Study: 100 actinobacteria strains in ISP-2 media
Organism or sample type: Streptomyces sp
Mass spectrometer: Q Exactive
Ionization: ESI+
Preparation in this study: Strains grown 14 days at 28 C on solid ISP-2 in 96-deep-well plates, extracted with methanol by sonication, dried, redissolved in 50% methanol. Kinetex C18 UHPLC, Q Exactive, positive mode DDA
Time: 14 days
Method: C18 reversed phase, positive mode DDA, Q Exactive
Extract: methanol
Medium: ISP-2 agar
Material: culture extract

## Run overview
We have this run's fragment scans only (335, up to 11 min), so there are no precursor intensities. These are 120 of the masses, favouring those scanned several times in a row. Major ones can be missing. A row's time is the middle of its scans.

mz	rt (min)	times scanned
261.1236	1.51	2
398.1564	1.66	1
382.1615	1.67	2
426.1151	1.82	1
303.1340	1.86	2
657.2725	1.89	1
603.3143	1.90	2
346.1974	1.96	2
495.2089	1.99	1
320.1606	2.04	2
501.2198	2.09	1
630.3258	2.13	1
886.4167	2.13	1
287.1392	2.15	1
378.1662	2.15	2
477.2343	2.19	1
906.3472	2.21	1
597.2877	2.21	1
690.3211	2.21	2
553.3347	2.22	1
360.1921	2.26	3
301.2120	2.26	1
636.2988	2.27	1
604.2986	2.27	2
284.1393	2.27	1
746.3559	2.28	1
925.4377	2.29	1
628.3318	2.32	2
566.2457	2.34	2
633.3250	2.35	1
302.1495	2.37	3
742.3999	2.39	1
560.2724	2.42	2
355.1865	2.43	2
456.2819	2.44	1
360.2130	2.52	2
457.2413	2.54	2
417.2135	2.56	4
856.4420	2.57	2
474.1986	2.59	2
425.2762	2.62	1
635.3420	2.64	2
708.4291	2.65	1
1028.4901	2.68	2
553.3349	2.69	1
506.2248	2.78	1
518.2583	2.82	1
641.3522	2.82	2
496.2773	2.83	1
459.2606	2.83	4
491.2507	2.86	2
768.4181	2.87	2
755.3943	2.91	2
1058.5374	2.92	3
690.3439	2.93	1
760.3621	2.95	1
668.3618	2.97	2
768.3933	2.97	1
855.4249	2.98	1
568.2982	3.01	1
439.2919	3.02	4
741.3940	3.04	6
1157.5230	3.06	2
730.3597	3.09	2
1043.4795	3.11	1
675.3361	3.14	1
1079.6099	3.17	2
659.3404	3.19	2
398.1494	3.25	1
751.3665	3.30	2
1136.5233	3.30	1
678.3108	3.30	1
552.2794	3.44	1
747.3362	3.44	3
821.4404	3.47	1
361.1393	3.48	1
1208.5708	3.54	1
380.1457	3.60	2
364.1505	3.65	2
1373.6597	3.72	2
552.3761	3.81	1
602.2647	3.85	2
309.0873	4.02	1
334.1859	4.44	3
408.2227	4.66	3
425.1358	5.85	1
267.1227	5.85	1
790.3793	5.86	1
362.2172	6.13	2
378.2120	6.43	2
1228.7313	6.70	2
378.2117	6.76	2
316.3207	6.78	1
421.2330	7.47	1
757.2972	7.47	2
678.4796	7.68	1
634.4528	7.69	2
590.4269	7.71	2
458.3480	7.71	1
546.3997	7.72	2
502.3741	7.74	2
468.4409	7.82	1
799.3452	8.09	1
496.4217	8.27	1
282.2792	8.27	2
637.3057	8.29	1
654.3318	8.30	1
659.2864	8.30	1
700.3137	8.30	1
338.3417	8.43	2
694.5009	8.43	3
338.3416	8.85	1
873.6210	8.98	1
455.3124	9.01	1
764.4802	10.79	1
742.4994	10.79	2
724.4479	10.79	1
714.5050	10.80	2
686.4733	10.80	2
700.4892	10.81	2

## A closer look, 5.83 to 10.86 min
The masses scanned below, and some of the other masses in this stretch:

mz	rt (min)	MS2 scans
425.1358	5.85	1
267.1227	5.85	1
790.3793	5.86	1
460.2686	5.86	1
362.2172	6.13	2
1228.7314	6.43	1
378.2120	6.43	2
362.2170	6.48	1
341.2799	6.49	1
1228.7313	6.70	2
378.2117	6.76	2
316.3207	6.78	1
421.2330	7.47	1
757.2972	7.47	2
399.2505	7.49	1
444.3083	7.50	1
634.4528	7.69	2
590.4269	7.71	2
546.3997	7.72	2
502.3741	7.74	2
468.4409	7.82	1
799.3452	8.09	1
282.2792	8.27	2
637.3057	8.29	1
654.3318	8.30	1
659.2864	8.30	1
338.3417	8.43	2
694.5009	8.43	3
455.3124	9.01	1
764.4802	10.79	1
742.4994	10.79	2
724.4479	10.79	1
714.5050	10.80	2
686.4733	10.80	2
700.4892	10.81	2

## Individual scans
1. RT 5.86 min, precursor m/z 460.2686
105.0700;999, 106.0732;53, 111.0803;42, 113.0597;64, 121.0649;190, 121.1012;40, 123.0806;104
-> Fragments with one fitting formula: 123.0806 C8H11O+, 121.0649 C8H9O+, 113.0597 C6H9O2+, 105.0700 C8H9+. No confident formula. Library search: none.

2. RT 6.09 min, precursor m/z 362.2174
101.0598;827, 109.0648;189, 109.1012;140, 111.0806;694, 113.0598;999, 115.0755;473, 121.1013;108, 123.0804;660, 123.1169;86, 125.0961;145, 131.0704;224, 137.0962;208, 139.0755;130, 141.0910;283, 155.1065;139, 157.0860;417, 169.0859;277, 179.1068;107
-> Ion C17H32NO7+, likely [M+NH4]+ of C17H28O7; structure open.
Fragment ions: 179.1068 C11H15O2+; 169.0859 C9H13O3+; 157.0860 C8H13O3+; 155.1065 C9H15O2+; 141.0910 C8H13O2+; 139.0755 C8H11O2+; 137.0962 C9H13O+; 131.0704 C6H11O3+; 125.0961 C8H13O+; 123.1169 C9H15+; 123.0804 C8H11O+; 121.1013 C9H13+; 115.0755 C6H11O2+; 113.0598 C6H9O2+; 111.0806 C7H11O+; 109.1012 C8H13+; 109.0648 C7H9O+; 101.0598 C5H9O2+

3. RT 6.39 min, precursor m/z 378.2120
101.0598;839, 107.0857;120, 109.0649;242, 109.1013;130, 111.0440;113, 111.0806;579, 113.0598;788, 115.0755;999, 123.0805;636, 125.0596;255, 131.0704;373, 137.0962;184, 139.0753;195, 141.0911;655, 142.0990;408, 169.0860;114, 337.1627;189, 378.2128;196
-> Tentative composition C17H32NO8+.
Fragment ions: 378.2128 C17H32NO8+ (precursor); 169.0860 C9H13O3+; 141.0911 C8H13O2+; 139.0753 C8H11O2+; 137.0962 C9H13O+; 131.0704 C6H11O3+; 125.0596 C7H9O2+; 123.0805 C8H11O+; 115.0755 C6H11O2+; 113.0598 C6H9O2+; 111.0806 C7H11O+; 111.0440 C6H7O2+; 109.1013 C8H13+; 109.0649 C7H9O+; 107.0857 C8H11+; 101.0598 C5H9O2+

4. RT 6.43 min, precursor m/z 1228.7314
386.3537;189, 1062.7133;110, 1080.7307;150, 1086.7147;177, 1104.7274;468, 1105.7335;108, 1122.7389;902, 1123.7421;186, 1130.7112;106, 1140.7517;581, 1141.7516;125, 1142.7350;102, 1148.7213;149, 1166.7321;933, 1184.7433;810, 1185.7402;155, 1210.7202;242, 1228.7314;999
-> Ion C62H106N3O21+, likely [M+H]+ of C62H105N3O21; structure open. Likely class: Carboxylic acids and derivatives.
Fragment ions: 1228.7314 C62H106N3O21+ (precursor); 1210.7202 C62H104N3O20+ (H2O lost); 1184.7433 C61H106N3O19+ (CO2 lost); 1166.7321 C61H104N3O18+ (CH2O3 lost); 1148.7213 C61H102N3O17+ (CH4O4 lost); 1142.7350 C59H104N3O18+ (C3H2O3 lost); 1140.7517 C60H106N3O17+ (C2O4 lost); 1122.7389 C60H104N3O16+; 1104.7274 C60H102N3O15+; 1080.7307 C58H102N3O15+; 386.3537 C25H44N3+
Structure candidates for C62H105N3O21 [M+H]+, most likely first: 16% 19-O-malonylniphimycin, CNC(=N)NCCCC=CCCCC(C)CC(C)C1OC(=O)C(C)C(O)C=CC(C)C(O)CC(O)C(C)C(O)CCC(C)C(O)CC2(O)OC(CC(OC(=O)CC(=O)O)CC(O)CC(O)C(C)C(O)C=CC=CC1C)CC(OC(=O)CC(=O)O)C2O; 9% Niphimycin D, CN=C(N)NCCCC=CCCCC(C)CC(C)C1OC(=O)C(C)C(O)C=CC(C)C(O)CC(O)C(C)C(O)CCC(C)C(O)CC2(O)OC(CC(O)CC(OC(=O)CC(=O)O)CC(O)C(C)C(O)C=CC=CC1C)CC(OC(=O)CC(=O)O)C2O; 4% Niphimycin E, CNC(=N)NCCCC=CCCCC(C)CC(C)C1OC(=O)C(C)C(O)C=CC(C)C(O)CC(O)C(C)C(O)CCC(C)C(OC(=O)CC(=O)O)CC2(O)OC(CC(OC(=O)CC(=O)O)CC(O)CC(O)C(C)C(O)C=CC=CC1C)CC(O)C2O; 3% CNC(=N)NCCCC=CCCCC(C)CC(C)C1OC(=O)C(C)C(O)C=CC(C)C(O)CC(O)C(C)C(O)CCC(C)C(O)CC2(O)OC(CC(OC(=O)CC(=O)O)CC(O)CC(O)C(C)C(O)C=CC=CC1C)CC(O)C2OC(=O)CC(=O)O; 68% not listed

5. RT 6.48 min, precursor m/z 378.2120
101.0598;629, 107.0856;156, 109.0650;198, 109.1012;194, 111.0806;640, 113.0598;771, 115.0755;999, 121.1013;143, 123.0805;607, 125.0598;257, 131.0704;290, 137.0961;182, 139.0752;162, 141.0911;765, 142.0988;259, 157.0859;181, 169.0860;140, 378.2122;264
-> Tentative composition C17H32NO8+.
Fragment ions: 378.2122 C17H32NO8+ (precursor); 169.0860 C9H13O3+; 157.0859 C8H13O3+; 141.0911 C8H13O2+; 139.0752 C8H11O2+; 137.0961 C9H13O+; 131.0704 C6H11O3+; 125.0598 C7H9O2+; 123.0805 C8H11O+; 121.1013 C9H13+; 115.0755 C6H11O2+; 113.0598 C6H9O2+; 111.0806 C7H11O+; 109.1012 C8H13+; 109.0650 C7H9O+; 107.0856 C8H11+; 101.0598 C5H9O2+

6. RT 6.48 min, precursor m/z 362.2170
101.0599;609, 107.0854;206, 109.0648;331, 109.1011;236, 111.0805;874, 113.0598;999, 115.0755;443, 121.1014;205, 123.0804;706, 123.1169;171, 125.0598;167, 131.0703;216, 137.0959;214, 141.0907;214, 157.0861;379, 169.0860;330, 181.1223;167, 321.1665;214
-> Ion C17H32NO7+, likely [M+NH4]+ of C17H28O7; structure open.
Fragment ions: 181.1223 C11H17O2+; 169.0860 C9H13O3+; 157.0861 C8H13O3+; 141.0907 C8H13O2+; 137.0959 C9H13O+; 131.0703 C6H11O3+; 125.0598 C7H9O2+; 123.1169 C9H15+; 123.0804 C8H11O+; 121.1014 C9H13+; 115.0755 C6H11O2+; 113.0598 C6H9O2+; 111.0805 C7H11O+; 109.1011 C8H13+; 109.0648 C7H9O+; 107.0854 C8H11+; 101.0599 C5H9O2+

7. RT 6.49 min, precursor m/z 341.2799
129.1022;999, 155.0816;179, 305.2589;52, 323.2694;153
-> Ion C19H37N2O3+, likely [M+H]+ of C19H36N2O3; structure open. Likely class: Carboxylic acids and derivatives.
Fragment ions: 323.2694 C19H35N2O2+ (H2O lost); 305.2589 C19H33N2O+ (2 H2O lost); 155.0816 C7H11N2O2+; 129.1022 C6H13N2O+
Structure candidates for C19H36N2O3 [M+H]+, most likely first: 10% CCCCCCCCCC(O)C(C)C(=O)NC1CCCCNC1=O (in silico); 90% not listed

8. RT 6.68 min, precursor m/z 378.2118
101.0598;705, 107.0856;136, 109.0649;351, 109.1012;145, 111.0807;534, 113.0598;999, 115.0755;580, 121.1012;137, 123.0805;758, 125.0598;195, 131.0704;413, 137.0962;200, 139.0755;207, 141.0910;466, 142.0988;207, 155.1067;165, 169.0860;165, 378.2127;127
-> Tentative composition C17H32NO8+.
Fragment ions: 378.2127 C17H32NO8+ (precursor); 169.0860 C9H13O3+; 155.1067 C9H15O2+; 141.0910 C8H13O2+; 139.0755 C8H11O2+; 137.0962 C9H13O+; 131.0704 C6H11O3+; 125.0598 C7H9O2+; 123.0805 C8H11O+; 121.1012 C9H13+; 115.0755 C6H11O2+; 113.0598 C6H9O2+; 111.0807 C7H11O+; 109.1012 C8H13+; 109.0649 C7H9O+; 107.0856 C8H11+; 101.0598 C5H9O2+

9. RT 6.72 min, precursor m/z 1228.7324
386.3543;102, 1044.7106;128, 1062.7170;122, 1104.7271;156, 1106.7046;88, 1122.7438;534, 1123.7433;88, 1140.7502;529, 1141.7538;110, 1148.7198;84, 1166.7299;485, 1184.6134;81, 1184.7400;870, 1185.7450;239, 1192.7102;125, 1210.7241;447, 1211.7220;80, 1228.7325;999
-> Ion C62H106N3O21+, likely [M+H]+ of C62H105N3O21; structure open.
Fragment ions: 1228.7325 C62H106N3O21+ (precursor); 1210.7241 C62H104N3O20+ (H2O lost); 1192.7102 C62H102N3O19+ (2 H2O lost); 1184.7400 C61H106N3O19+ (CO2 lost); 1166.7299 C61H104N3O18+ (CH2O3 lost); 1148.7198 C61H102N3O17+ (CH4O4 lost); 1140.7502 C60H106N3O17+ (C2O4 lost); 1122.7438 C60H104N3O16+; 1104.7271 C60H102N3O15+
Structure candidates for C62H105N3O21 [M+H]+, most likely first: 16% 19-O-malonylniphimycin, CNC(=N)NCCCC=CCCCC(C)CC(C)C1OC(=O)C(C)C(O)C=CC(C)C(O)CC(O)C(C)C(O)CCC(C)C(O)CC2(O)OC(CC(OC(=O)CC(=O)O)CC(O)CC(O)C(C)C(O)C=CC=CC1C)CC(OC(=O)CC(=O)O)C2O; 9% Niphimycin D, CN=C(N)NCCCC=CCCCC(C)CC(C)C1OC(=O)C(C)C(O)C=CC(C)C(O)CC(O)C(C)C(O)CCC(C)C(O)CC2(O)OC(CC(O)CC(OC(=O)CC(=O)O)CC(O)C(C)C(O)C=CC=CC1C)CC(OC(=O)CC(=O)O)C2O; 4% Niphimycin E, CNC(=N)NCCCC=CCCCC(C)CC(C)C1OC(=O)C(C)C(O)C=CC(C)C(O)CC(O)C(C)C(O)CCC(C)C(OC(=O)CC(=O)O)CC2(O)OC(CC(OC(=O)CC(=O)O)CC(O)CC(O)C(C)C(O)C=CC=CC1C)CC(O)C2O; 3% CNC(=N)NCCCC=CCCCC(C)CC(C)C1OC(=O)C(C)C(O)C=CC(C)C(O)CC(O)C(C)C(O)CCC(C)C(O)CC2(O)OC(CC(OC(=O)CC(=O)O)CC(O)CC(O)C(C)C(O)C=CC=CC1C)CC(O)C2OC(=O)CC(=O)O; 68% not listed

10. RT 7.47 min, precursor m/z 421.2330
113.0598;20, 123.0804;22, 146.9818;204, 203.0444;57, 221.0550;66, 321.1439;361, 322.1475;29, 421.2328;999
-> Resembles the [M+Na]+ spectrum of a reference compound (CCCCOCCOP(=O)(OCCOCCCC)OCCOCCC(C)O, m/z 437.2275); the precursor differs by -O. Ion C18H39NaO7P+, neutral C18H39O7P. The formula is firmer than the structure.
Fragment ions: 421.2328 C18H39NaO7P+ (precursor); 321.1439 C12H27NaO6P+; 221.0550 C6H15NaO5P+; 203.0444 C6H13NaO4P+; 146.9818 C2H5NaO4P+; 123.0804 C8H11O+

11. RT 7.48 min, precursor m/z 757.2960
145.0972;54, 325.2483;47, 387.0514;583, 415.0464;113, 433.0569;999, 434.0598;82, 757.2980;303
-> Fragments with one fitting formula: 145.0972 C6H13N2O2+. Candidate ion formulas, none certain: C41H45N2O12+ 0.12. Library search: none.

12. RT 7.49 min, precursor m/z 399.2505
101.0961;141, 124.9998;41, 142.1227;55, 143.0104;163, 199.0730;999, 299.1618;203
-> Elutes with scan 10, and together they fit one molecule, C18H39O7P, as [M+Na]+ there and [M+H]+ here. C18H39O7P, seen as [M+H]+. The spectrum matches Tri(butoxyethyl)phosphate, CCCCOCCOP(=O)(OCCOCCCC)OCCOCCCC (MSI level 2).
Fragment ions: 299.1618 C12H28O6P+; 199.0730 C6H16O5P+; 143.0104 C2H8O5P+; 124.9998 C2H6O4P+

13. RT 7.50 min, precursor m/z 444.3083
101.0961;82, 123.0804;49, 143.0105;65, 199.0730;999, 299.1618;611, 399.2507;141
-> Ion C20H47NO7P+, likely [M+NH4]+ of C20H43O7P; structure open.
Fragment ions: 399.2507 C18H40O7P+ (C2H7N lost); 299.1618 C12H28O6P+; 199.0730 C6H16O5P+; 143.0105 C2H8O5P+; 123.0804 C8H11O+; 101.0961 C6H13O+
Structure candidates for C20H43O7P [M+NH4]+, most likely first: 10% CCCCCCOCCOP(=O)(OCCOCCCC)OCCOCCCC (in silico); 90% not listed

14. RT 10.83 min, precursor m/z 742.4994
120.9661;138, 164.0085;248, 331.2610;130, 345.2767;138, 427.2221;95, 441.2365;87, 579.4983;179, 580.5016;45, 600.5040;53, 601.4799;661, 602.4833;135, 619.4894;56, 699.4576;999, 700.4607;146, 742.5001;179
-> A weak lead: PE 33:1;O, C38H74NO9P, [M+Na]+. This ion alone may not settle the call.
Fragment ions: 742.5001 C38H74NNaO9P+ (precursor); 699.4576 C36H69NaO9P+ (C2H5N lost); 619.4894 C36H68NaO6+; 601.4799 C36H66NaO5+; 441.2365 C21H39NaO6P+; 427.2221 C20H37NaO6P+; 345.2767 C21H38NaO2+; 331.2610 C20H36NaO2+; 164.0085 C2H8NNaO4P+

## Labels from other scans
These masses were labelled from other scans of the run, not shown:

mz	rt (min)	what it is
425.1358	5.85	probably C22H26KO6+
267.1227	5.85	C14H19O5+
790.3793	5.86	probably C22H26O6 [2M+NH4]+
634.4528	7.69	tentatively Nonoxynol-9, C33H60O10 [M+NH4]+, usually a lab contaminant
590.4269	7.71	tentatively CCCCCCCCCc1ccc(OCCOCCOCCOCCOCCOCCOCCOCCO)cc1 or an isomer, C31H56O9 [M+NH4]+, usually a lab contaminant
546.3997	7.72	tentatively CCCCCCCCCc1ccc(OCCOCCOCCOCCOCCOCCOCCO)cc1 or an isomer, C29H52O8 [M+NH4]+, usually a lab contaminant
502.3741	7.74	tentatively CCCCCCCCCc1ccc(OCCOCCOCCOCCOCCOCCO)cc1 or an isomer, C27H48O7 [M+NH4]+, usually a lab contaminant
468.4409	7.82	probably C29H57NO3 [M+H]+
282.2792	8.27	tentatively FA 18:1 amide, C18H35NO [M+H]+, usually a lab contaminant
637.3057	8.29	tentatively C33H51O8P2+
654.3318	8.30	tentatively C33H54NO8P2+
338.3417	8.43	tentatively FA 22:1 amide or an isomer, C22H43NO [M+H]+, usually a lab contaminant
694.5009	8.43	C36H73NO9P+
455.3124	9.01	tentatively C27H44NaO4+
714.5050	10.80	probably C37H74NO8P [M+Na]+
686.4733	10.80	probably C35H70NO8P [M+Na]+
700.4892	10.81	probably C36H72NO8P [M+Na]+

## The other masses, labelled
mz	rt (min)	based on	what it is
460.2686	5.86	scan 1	unlabelled
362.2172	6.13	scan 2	probably C17H28O7 [M+NH4]+
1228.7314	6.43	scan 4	probably C62H105N3O21 [M+H]+
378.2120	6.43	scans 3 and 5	tentatively C17H32NO8+
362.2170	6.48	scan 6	probably C17H28O7 [M+NH4]+
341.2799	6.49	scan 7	probably C19H36N2O3 [M+H]+
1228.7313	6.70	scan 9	probably C62H105N3O21 [M+H]+
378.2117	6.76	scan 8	tentatively C17H32NO8+
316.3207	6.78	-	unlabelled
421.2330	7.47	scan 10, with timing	probably [M+Na]+ of the molecule that gives 399.2505 (putatively Tri(butoxyethyl)phosphate), usually a lab contaminant
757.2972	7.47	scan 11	unlabelled
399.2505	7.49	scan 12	putatively Tri(butoxyethyl)phosphate, C18H39O7P [M+H]+, usually a lab contaminant
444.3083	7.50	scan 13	probably C20H43O7P [M+NH4]+
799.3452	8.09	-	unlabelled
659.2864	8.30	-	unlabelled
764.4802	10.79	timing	probably [M+2Na-H]+ of the molecule that gives 742.4994 (tentatively PE 33:1;O)
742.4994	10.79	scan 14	tentatively PE 33:1;O, C38H74NO9P [M+Na]+
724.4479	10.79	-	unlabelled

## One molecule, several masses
- At 7.49 min, 2 masses probably come from one molecule, putatively Tri(butoxyethyl)phosphate (C18H39O7P), usually a lab contaminant: 399.2505 [M+H]+ and 421.2330 [M+Na]+.
- At 10.79 min, 2 masses probably come from one molecule, tentatively PE 33:1;O (C38H74NO9P): 742.4994 [M+Na]+ and 764.4802 [M+2Na-H]+.